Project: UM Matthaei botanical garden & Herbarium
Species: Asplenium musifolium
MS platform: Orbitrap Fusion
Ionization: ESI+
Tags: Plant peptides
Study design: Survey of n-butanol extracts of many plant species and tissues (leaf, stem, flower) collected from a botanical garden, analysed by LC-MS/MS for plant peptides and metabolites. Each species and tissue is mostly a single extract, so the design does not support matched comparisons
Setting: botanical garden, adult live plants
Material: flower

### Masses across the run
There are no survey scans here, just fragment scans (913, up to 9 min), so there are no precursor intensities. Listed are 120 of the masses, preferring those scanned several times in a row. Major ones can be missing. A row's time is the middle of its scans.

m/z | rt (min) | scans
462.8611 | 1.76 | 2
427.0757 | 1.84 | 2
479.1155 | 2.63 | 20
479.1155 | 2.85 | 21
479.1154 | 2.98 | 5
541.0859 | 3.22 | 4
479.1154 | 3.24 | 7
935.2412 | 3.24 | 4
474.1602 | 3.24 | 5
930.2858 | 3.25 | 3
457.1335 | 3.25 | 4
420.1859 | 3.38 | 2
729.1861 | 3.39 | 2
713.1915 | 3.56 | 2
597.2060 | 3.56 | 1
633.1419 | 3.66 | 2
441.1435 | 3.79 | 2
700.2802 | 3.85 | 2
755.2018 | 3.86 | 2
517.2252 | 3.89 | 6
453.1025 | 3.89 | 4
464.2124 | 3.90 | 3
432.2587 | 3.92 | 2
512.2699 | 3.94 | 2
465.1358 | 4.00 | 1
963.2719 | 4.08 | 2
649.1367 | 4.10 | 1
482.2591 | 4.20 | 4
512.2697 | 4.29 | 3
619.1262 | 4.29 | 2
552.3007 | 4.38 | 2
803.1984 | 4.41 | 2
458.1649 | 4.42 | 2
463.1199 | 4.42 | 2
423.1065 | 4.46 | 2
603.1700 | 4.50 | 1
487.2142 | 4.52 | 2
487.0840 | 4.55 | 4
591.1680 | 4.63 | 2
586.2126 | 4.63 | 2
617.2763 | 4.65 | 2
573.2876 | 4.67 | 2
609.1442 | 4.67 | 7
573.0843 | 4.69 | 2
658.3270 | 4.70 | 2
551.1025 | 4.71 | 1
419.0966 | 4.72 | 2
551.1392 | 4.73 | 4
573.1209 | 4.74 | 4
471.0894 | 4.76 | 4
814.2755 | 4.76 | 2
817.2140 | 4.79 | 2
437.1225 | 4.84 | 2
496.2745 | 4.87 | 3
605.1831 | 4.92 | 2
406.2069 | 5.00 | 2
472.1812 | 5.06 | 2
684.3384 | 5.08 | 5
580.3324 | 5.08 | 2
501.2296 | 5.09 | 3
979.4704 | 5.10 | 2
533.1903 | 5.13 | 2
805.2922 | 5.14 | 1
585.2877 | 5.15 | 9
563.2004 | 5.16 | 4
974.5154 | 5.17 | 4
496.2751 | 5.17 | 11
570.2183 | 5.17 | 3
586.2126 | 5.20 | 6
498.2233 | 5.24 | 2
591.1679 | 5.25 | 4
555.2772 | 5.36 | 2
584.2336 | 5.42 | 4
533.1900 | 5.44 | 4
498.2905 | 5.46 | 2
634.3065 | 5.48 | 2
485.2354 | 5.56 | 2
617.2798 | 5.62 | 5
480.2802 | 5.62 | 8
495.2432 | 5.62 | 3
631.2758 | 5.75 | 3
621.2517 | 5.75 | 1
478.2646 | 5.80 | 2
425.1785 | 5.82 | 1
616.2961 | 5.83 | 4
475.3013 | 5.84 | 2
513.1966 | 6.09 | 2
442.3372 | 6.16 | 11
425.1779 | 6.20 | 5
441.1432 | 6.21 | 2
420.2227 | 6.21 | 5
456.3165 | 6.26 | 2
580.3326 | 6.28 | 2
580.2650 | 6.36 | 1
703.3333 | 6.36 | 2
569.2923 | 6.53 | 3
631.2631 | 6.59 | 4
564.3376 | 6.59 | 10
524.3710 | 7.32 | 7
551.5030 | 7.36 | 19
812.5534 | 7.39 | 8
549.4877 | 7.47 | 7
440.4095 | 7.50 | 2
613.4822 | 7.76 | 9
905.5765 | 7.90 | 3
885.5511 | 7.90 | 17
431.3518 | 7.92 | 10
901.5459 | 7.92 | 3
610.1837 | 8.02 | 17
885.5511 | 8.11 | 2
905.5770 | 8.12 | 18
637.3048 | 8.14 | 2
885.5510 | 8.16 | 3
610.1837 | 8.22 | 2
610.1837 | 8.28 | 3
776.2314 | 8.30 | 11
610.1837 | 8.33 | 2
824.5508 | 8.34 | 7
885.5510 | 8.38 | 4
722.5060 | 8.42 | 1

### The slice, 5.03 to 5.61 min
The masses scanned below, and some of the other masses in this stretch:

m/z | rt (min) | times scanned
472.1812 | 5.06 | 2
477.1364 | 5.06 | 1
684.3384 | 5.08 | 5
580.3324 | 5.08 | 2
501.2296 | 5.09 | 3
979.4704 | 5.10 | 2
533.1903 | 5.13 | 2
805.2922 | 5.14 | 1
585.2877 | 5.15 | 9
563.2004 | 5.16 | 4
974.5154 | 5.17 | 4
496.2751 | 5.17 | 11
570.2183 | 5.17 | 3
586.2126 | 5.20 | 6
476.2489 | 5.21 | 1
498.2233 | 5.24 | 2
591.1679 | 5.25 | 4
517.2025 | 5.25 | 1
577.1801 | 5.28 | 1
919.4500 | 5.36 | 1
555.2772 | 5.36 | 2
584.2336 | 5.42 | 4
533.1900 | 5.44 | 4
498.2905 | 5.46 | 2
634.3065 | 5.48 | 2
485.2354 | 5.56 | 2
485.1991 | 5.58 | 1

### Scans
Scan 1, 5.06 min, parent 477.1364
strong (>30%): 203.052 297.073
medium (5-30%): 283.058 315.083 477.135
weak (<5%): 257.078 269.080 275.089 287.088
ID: Likely formula C21H26O11 ([M+Na]+, ion C21H26NaO11+).
Annotated peaks: 203.052 C6H12NaO6+ | 275.089 C13H16NaO5+ | 283.058 C14H12NaO5+ | 287.088 C14H16NaO5+ | 297.073 C15H14NaO5+ | 315.083 C15H16NaO6+ | 477.135 C21H26NaO11+ precursor

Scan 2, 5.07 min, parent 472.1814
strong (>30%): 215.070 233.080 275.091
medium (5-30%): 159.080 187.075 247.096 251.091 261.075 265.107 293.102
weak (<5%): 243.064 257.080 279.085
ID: Elutes with scan 1, and the two masses fit one molecule, C21H26O11, as [M+Na]+ there and [M+NH4]+ here. The ion is then C21H30NO11+.
Annotated peaks: 159.080 C11H11O+ | 187.075 C12H11O2+ | 215.070 C13H11O3+ | 233.080 C13H13O4+ | 243.064 C14H11O4+ | 247.096 C14H15O4+ | 251.091 C13H15O5+ | 261.075 C14H13O5+ | 265.107 C14H17O5+ | 275.091 C15H15O5+ | 293.102 C15H17O6+

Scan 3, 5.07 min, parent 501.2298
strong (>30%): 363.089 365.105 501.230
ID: Likely formula C22H38O11 ([M+Na]+, ion C22H38NaO11+).
Structure candidates for C22H38O11 [M+Na]+, most likely first: C=CC(C)(CCC=C(C)C)OC1OC(COC2OC(CO)C(O)C(O)C2O)C(O)C(O)C1O (in silico) 0.15 | C=CC(C)(CCC=C(C)C)OC1OC(CO)C(OC2OC(CO)C(O)C(O)C2O)C(O)C1O 0.07 | Jasminoside N, CC(C)=CCCC(C)=CCOC1OC(COC2OC(CO)C(O)C(O)C2O)C(O)C(O)C1O 0.05 | not listed 0.73
Annotated peaks: 363.089 C12H20NaO11+ | 365.105 C12H22NaO11+ | 501.230 C22H38NaO11+ precursor

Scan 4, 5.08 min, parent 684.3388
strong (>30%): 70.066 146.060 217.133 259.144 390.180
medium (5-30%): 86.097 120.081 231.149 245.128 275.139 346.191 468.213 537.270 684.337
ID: Likely formula C38H45N5O7 ([M+H]+, ion C38H46N5O7+).
Annotated peaks: 70.066 C4H8N+ | 86.097 C5H12N+ | 120.081 C8H10N+ | 146.060 C9H8NO+ | 217.133 C13H17N2O+ | 231.149 C14H19N2O+ | 245.128 C14H17N2O2+ | 259.144 C15H19N2O2+ | 275.139 C15H19N2O3+ | 346.191 C22H24N3O+ | 390.180 C23H24N3O3+ | 468.213 C25H30N3O6+ | 537.270 C29H37N4O6+ | 684.337 C38H46N5O7+ precursor

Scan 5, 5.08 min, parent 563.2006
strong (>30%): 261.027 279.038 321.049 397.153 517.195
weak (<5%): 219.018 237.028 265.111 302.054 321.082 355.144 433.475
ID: Tentative formulas, best first: C23H36N2O12P+, score 0.11. Mass differences fit CH2O2 to 517.195.

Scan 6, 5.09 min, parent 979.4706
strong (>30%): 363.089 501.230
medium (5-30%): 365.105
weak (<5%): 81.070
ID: Comes out with scan 3, and together they fit one molecule, C22H38O11, as [M+Na]+ there and [2M+Na]+ here. That would make the ion C44H76NaO22+.
Annotated peaks: 363.089 C12H20NaO11+ | 365.105 C12H22NaO11+

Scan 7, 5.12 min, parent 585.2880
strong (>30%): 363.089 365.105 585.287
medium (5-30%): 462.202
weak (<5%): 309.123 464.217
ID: Likely formula C27H46O12 ([M+Na]+, ion C27H46NaO12+).
Annotated peaks: 363.089 C12H20NaO11+ | 365.105 C12H22NaO11+ | 585.287 C27H46NaO12+ precursor

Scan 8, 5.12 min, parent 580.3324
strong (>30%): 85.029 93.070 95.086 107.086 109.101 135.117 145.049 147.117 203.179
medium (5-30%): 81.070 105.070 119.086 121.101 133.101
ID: Appears at about the same time as scan 7, and the two masses fit one molecule, C27H46O12, as [M+Na]+ there and [M+NH4]+ here. The ion is then C27H50NO12+.
Annotated peaks: 81.070 C6H9+ | 85.029 C4H5O2+ | 93.070 C7H9+ | 95.086 C7H11+ | 105.070 C8H9+ | 107.086 C8H11+ | 109.101 C8H13+ | 119.086 C9H11+ | 121.101 C9H13+ | 133.101 C10H13+ | 135.117 C10H15+ | 145.049 C6H9O4+ | 147.117 C11H15+ | 203.179 C15H23+

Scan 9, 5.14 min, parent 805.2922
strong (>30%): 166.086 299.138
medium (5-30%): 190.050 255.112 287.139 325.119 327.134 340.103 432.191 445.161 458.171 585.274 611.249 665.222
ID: Ion formula probably C39H49O18+. This ion alone may not settle the call. Much of the strong signal is not assigned to this ion.

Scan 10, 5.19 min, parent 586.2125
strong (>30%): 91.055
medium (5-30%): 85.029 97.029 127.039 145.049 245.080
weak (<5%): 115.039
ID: Likely formula C26H32O14 ([M+NH4]+, ion C26H36NO14+).
Annotated peaks: 85.029 C4H5O2+ | 91.055 C7H7+ | 97.029 C5H5O2+ | 127.039 C6H7O3+ | 145.049 C6H9O4+ | 245.080 C14H13O4+

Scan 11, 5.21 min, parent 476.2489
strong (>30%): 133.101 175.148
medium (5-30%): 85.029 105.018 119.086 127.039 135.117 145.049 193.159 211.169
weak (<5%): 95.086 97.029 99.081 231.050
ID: Likely formula C22H34O10 ([M+NH4]+, ion C22H38NO10+).
Structure candidates for C22H34O10 [M+NH4]+, most likely first: CC1=CC(=O)CC(C)(C)C1CCC(C)OC1OC(COC(=O)CC(=O)O)C(O)C(O)C1O 0.38 | CC(=O)CCC1=C(C)CC(OC2OC(COC(=O)CC(=O)O)C(O)C(O)C2O)CC1(C)C (in silico) 0.04 | not listed 0.58
Annotated peaks: 85.029 C4H5O2+ | 105.018 C3H5O4+ | 119.086 C9H11+ | 127.039 C6H7O3+ | 133.101 C10H13+ | 135.117 C10H15+ | 145.049 C6H9O4+ | 175.148 C13H19+ | 193.159 C13H21O+ | 211.169 C13H23O2+

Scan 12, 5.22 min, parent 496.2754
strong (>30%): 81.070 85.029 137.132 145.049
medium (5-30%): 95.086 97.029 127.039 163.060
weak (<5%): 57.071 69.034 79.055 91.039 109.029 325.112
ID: Elutes with scan 3, and the two masses fit one molecule, C22H38O11, as [M+Na]+ there and [M+NH4]+ here. [M+NH4]+ of C22H38O11; a weak lead is Jasminoside N, CC(C)=CCCC(C)=CCOC1OC(COC2OC(CO)C(O)C(O)C2O)C(O)C(O)C1O or something close to it. Class: Prenol lipids.
Structure candidates for C22H38O11 [M+NH4]+, most likely first: Jasminoside N, CC(C)=CCCC(C)=CCOC1OC(COC2OC(CO)C(O)C(O)C2O)C(O)C(O)C1O 0.12 | C=CC(C)(CCC=C(C)C)OC1OC(CO)C(OC2OC(CO)C(O)C(O)C2O)C(O)C1O 0.09 | CC(C)=CCCC(C)=CCOC1OC(CO)C(OC2OC(CO)C(O)C(O)C2O)C(O)C1O 0.06 | C=CC(C)(CCC=C(C)C)OC1OC(COC2OC(CO)C(O)C(O)C2O)C(O)C(O)C1O (in silico) 0.03 | not listed 0.70
Annotated peaks: 81.070 C6H9+ | 85.029 C4H5O2+ | 95.086 C7H11+ | 97.029 C5H5O2+ | 127.039 C6H7O3+ | 137.132 C10H17+ | 145.049 C6H9O4+ | 163.060 C6H11O5+

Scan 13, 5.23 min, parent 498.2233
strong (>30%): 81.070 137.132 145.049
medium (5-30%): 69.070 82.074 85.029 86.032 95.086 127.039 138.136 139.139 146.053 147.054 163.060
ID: By mass alone: 137.132 C10H17+, 95.086 C7H11+, 85.029 C4H5O2+, 81.070 C6H9+, 69.070 C5H9+.

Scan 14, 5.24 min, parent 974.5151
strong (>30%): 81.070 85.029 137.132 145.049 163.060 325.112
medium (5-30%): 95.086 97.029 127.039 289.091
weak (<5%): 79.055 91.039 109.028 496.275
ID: Elutes with scan 12, and together they fit one molecule, C22H38O11, as [M+NH4]+ there and [2M+NH4]+ here. Going by this scan only: By mass alone: 137.132 C10H17+, 97.029 C5H5O2+, 95.086 C7H11+, 85.029 C4H5O2+, 81.070 C6H9+.

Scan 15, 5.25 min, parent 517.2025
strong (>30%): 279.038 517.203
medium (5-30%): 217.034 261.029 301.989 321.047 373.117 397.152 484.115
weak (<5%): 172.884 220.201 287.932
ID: Ion formula probably C25H34NaO10+. This scan alone may not settle the call.

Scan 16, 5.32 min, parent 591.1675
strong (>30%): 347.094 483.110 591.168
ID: Elutes with scan 10, and the two masses fit one molecule, C26H32O14, as [M+NH4]+ there and [M+Na]+ here. The ion is then C26H32NaO14+.
Annotated peaks: 347.094 C12H20NaO10+ | 483.110 C19H24NaO13+ | 591.168 C26H32NaO14+ precursor

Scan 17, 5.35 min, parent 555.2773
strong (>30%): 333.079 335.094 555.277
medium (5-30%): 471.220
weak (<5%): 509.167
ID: Likely formula C26H44O11 ([M+Na]+, ion C26H44NaO11+). Class: Prenol lipids.
Annotated peaks: 333.079 C11H18NaO10+ | 335.094 C11H20NaO10+ | 471.220 C21H36NaO10+ loss of C5H8O | 555.277 C26H44NaO11+ precursor

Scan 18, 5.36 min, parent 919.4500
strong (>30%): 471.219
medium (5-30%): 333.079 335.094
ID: The ion is C42H72NaO20+. This ion alone may not settle the call.
Annotated peaks: 333.079 C11H18NaO10+ | 335.094 C11H20NaO10+

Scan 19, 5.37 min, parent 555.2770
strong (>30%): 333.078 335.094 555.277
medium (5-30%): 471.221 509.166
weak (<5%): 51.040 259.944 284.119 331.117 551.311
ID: Likely formula C26H44O11 ([M+Na]+, ion C26H44NaO11+). Class: Prenol lipids.
Annotated peaks: 333.078 C11H18NaO10+ | 335.094 C11H20NaO10+ | 555.277 C26H44NaO11+ precursor

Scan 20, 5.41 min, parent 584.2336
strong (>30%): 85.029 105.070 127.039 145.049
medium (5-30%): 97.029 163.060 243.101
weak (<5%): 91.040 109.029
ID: Likely formula C27H34O13 ([M+NH4]+, ion C27H38NO13+).
Annotated peaks: 85.029 C4H5O2+ | 91.040 C3H7O3+ | 97.029 C5H5O2+ | 105.070 C8H9+ | 127.039 C6H7O3+ | 145.049 C6H9O4+ | 163.060 C6H11O5+ | 243.101 C15H15O3+

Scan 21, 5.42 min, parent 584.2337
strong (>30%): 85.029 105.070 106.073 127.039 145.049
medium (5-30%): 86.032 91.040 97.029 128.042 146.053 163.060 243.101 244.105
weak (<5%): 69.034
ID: Likely formula C27H34O13 ([M+NH4]+, ion C27H38NO13+).
Annotated peaks: 69.034 C4H5O+ | 85.029 C4H5O2+ | 91.040 C3H7O3+ | 97.029 C5H5O2+ | 105.070 C8H9+ | 127.039 C6H7O3+ | 145.049 C6H9O4+ | 163.060 C6H11O5+ | 243.101 C15H15O3+

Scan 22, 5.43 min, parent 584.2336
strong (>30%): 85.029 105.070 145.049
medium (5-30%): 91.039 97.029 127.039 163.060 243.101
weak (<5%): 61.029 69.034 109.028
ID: Likely formula C27H34O13 ([M+NH4]+, ion C27H38NO13+).
Annotated peaks: 85.029 C4H5O2+ | 91.039 C3H7O3+ | 97.029 C5H5O2+ | 105.070 C8H9+ | 109.028 C6H5O2+ | 127.039 C6H7O3+ | 145.049 C6H9O4+ | 163.060 C6H11O5+ | 243.101 C15H15O3+

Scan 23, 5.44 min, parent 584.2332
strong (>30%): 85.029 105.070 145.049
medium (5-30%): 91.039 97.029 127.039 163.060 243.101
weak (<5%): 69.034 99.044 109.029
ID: Likely formula C27H34O13 ([M+NH4]+, ion C27H38NO13+).
Annotated peaks: 85.029 C4H5O2+ | 91.039 C3H7O3+ | 97.029 C5H5O2+ | 105.070 C8H9+ | 109.029 C6H5O2+ | 127.039 C6H7O3+ | 145.049 C6H9O4+ | 163.060 C6H11O5+ | 243.101 C15H15O3+

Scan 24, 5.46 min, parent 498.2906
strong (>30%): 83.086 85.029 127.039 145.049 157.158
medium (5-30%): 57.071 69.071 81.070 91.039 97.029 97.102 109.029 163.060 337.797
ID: Likely formula C22H40O11 ([M+NH4]+, ion C22H44NO11+).
Structure candidates for C22H40O11 [M+NH4]+, most likely first: CC(C)=CCCC(C)CCOC1OC(CO)C(OC2OC(CO)C(O)C(O)C2O)C(O)C1O 0.08 | CC1CCC(C(C)C)C(OC2OC(CO)C(O)C(O)C2OC2OC(CO)C(O)C(O)C2O)C1 0.04 | not listed 0.88
Annotated peaks: 57.071 C4H9+ | 69.071 C5H9+ | 81.070 C6H9+ | 83.086 C6H11+ | 85.029 C4H5O2+ | 91.039 C3H7O3+ | 97.029 C5H5O2+ | 97.102 C7H13+ | 109.029 C6H5O2+ | 127.039 C6H7O3+ | 145.049 C6H9O4+ | 157.158 C10H21O+ | 163.060 C6H11O5+

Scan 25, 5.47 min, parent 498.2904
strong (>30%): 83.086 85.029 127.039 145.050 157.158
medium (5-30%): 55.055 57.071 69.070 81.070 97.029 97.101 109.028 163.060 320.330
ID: Likely formula C22H40O11 ([M+NH4]+, ion C22H44NO11+).
Structure candidates for C22H40O11 [M+NH4]+, most likely first: CC(C)=CCCC(C)CCOC1OC(CO)C(OC2OC(CO)C(O)C(O)C2O)C(O)C1O 0.08 | CC1CCC(C(C)C)C(OC2OC(CO)C(O)C(O)C2OC2OC(CO)C(O)C(O)C2O)C1 0.04 | not listed 0.88
Annotated peaks: 55.055 C4H7+ | 57.071 C4H9+ | 69.070 C5H9+ | 81.070 C6H9+ | 83.086 C6H11+ | 85.029 C4H5O2+ | 97.029 C5H5O2+ | 97.101 C7H13+ | 109.028 C6H5O2+ | 127.039 C6H7O3+ | 145.050 C6H9O4+ | 157.158 C10H21O+ | 163.060 C6H11O5+

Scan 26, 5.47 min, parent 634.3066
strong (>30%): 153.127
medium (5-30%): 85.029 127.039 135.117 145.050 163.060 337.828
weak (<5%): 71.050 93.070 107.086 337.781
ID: Likely formula C29H44O14 ([M+NH4]+, ion C29H48NO14+).
Annotated peaks: 71.050 C4H7O+ | 85.029 C4H5O2+ | 127.039 C6H7O3+ | 135.117 C10H15+ | 145.050 C6H9O4+ | 153.127 C10H17O+ | 163.060 C6H11O5+

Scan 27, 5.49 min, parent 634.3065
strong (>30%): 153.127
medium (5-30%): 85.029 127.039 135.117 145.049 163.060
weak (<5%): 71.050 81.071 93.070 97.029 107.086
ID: Likely formula C29H44O14 ([M+NH4]+, ion C29H48NO14+).
Annotated peaks: 85.029 C4H5O2+ | 127.039 C6H7O3+ | 135.117 C10H15+ | 145.049 C6H9O4+ | 153.127 C10H17O+ | 163.060 C6H11O5+

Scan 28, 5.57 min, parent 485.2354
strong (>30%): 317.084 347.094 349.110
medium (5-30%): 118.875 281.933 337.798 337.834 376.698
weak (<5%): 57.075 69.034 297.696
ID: Tentative formulas, best first: C28H37O5S+, score 0.58; C22H38NaO10+, score 0.22. If right, neutral C28H36O5S, [M+H]+. Under C28H37O5S+: assigned product ions: 349.110 C18H21O5S+, 347.094 C18H19O5S+, 317.084 C17H17O4S+, 69.034 C4H5O+.

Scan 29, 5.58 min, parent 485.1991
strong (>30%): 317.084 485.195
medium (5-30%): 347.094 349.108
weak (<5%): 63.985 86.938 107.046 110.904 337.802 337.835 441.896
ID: Tentative formulas, best first: C27H33O6S+, score 0.31.

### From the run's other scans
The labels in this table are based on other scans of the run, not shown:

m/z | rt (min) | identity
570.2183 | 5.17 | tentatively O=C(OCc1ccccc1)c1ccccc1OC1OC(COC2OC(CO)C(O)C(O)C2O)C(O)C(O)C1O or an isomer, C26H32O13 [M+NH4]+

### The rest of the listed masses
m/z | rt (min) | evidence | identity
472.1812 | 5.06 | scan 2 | probably C21H26O11 [M+NH4]+
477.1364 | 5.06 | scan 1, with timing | probably [M+Na]+ of the molecule that gives 472.1812 (C21H26O11)
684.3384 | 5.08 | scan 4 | probably C38H45N5O7 [M+H]+
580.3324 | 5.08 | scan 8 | probably C27H46O12 [M+NH4]+
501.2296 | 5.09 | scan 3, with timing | probably [M+Na]+ of the molecule that gives 496.2751 (tentatively Jasminoside N or an isomer)
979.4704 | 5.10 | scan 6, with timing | probably [2M+Na]+ of the molecule that gives 496.2751 (tentatively Jasminoside N or an isomer)
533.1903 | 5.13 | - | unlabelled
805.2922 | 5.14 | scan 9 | tentatively C39H49O18+ (the spectrum may be mixed)
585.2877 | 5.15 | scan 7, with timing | probably [M+Na]+ of the molecule that gives 580.3324 (C27H46O12)
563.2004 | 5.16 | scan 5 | unlabelled
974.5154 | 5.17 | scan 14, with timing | probably [2M+NH4]+ of the molecule that gives 496.2751 (tentatively Jasminoside N or an isomer)
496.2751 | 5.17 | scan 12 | tentatively Jasminoside N or an isomer, C22H38O11 [M+NH4]+
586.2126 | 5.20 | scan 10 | probably C26H32O14 [M+NH4]+
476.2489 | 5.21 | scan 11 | probably C22H34O10 [M+NH4]+
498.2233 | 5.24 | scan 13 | unlabelled
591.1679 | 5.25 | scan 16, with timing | probably [M+Na]+ of the molecule that gives 586.2126 (C26H32O14)
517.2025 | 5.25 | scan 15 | tentatively C25H34NaO10+
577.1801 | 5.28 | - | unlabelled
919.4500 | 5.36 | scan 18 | probably C42H72NaO20+
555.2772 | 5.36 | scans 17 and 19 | probably C26H44O11 [M+Na]+
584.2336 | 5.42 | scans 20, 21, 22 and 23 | probably C27H34O13 [M+NH4]+
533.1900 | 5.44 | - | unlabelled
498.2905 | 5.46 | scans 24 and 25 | probably C22H40O11 [M+NH4]+
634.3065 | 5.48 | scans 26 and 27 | probably C29H44O14 [M+NH4]+
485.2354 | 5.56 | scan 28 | unlabelled
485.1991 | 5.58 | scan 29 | unlabelled

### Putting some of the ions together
- At 5.06 min, 2 masses probably come from one molecule, C21H26O11: 472.1812 [M+NH4]+ and 477.1364 [M+Na]+.
- At 5.08 min, 2 masses probably come from one molecule, C27H46O12: 580.3324 [M+NH4]+ and 585.2877 [M+Na]+.
- At 5.17 min, 4 masses probably come from one molecule, tentatively Jasminoside N or an isomer (C22H38O11): 496.2751 [M+NH4]+, 501.2296 [M+Na]+, 979.4704 [2M+Na]+ and 974.5154 [2M+NH4]+.
- At 5.20 min, 2 masses probably come from one molecule, C26H32O14: 586.2126 [M+NH4]+ and 591.1679 [M+Na]+.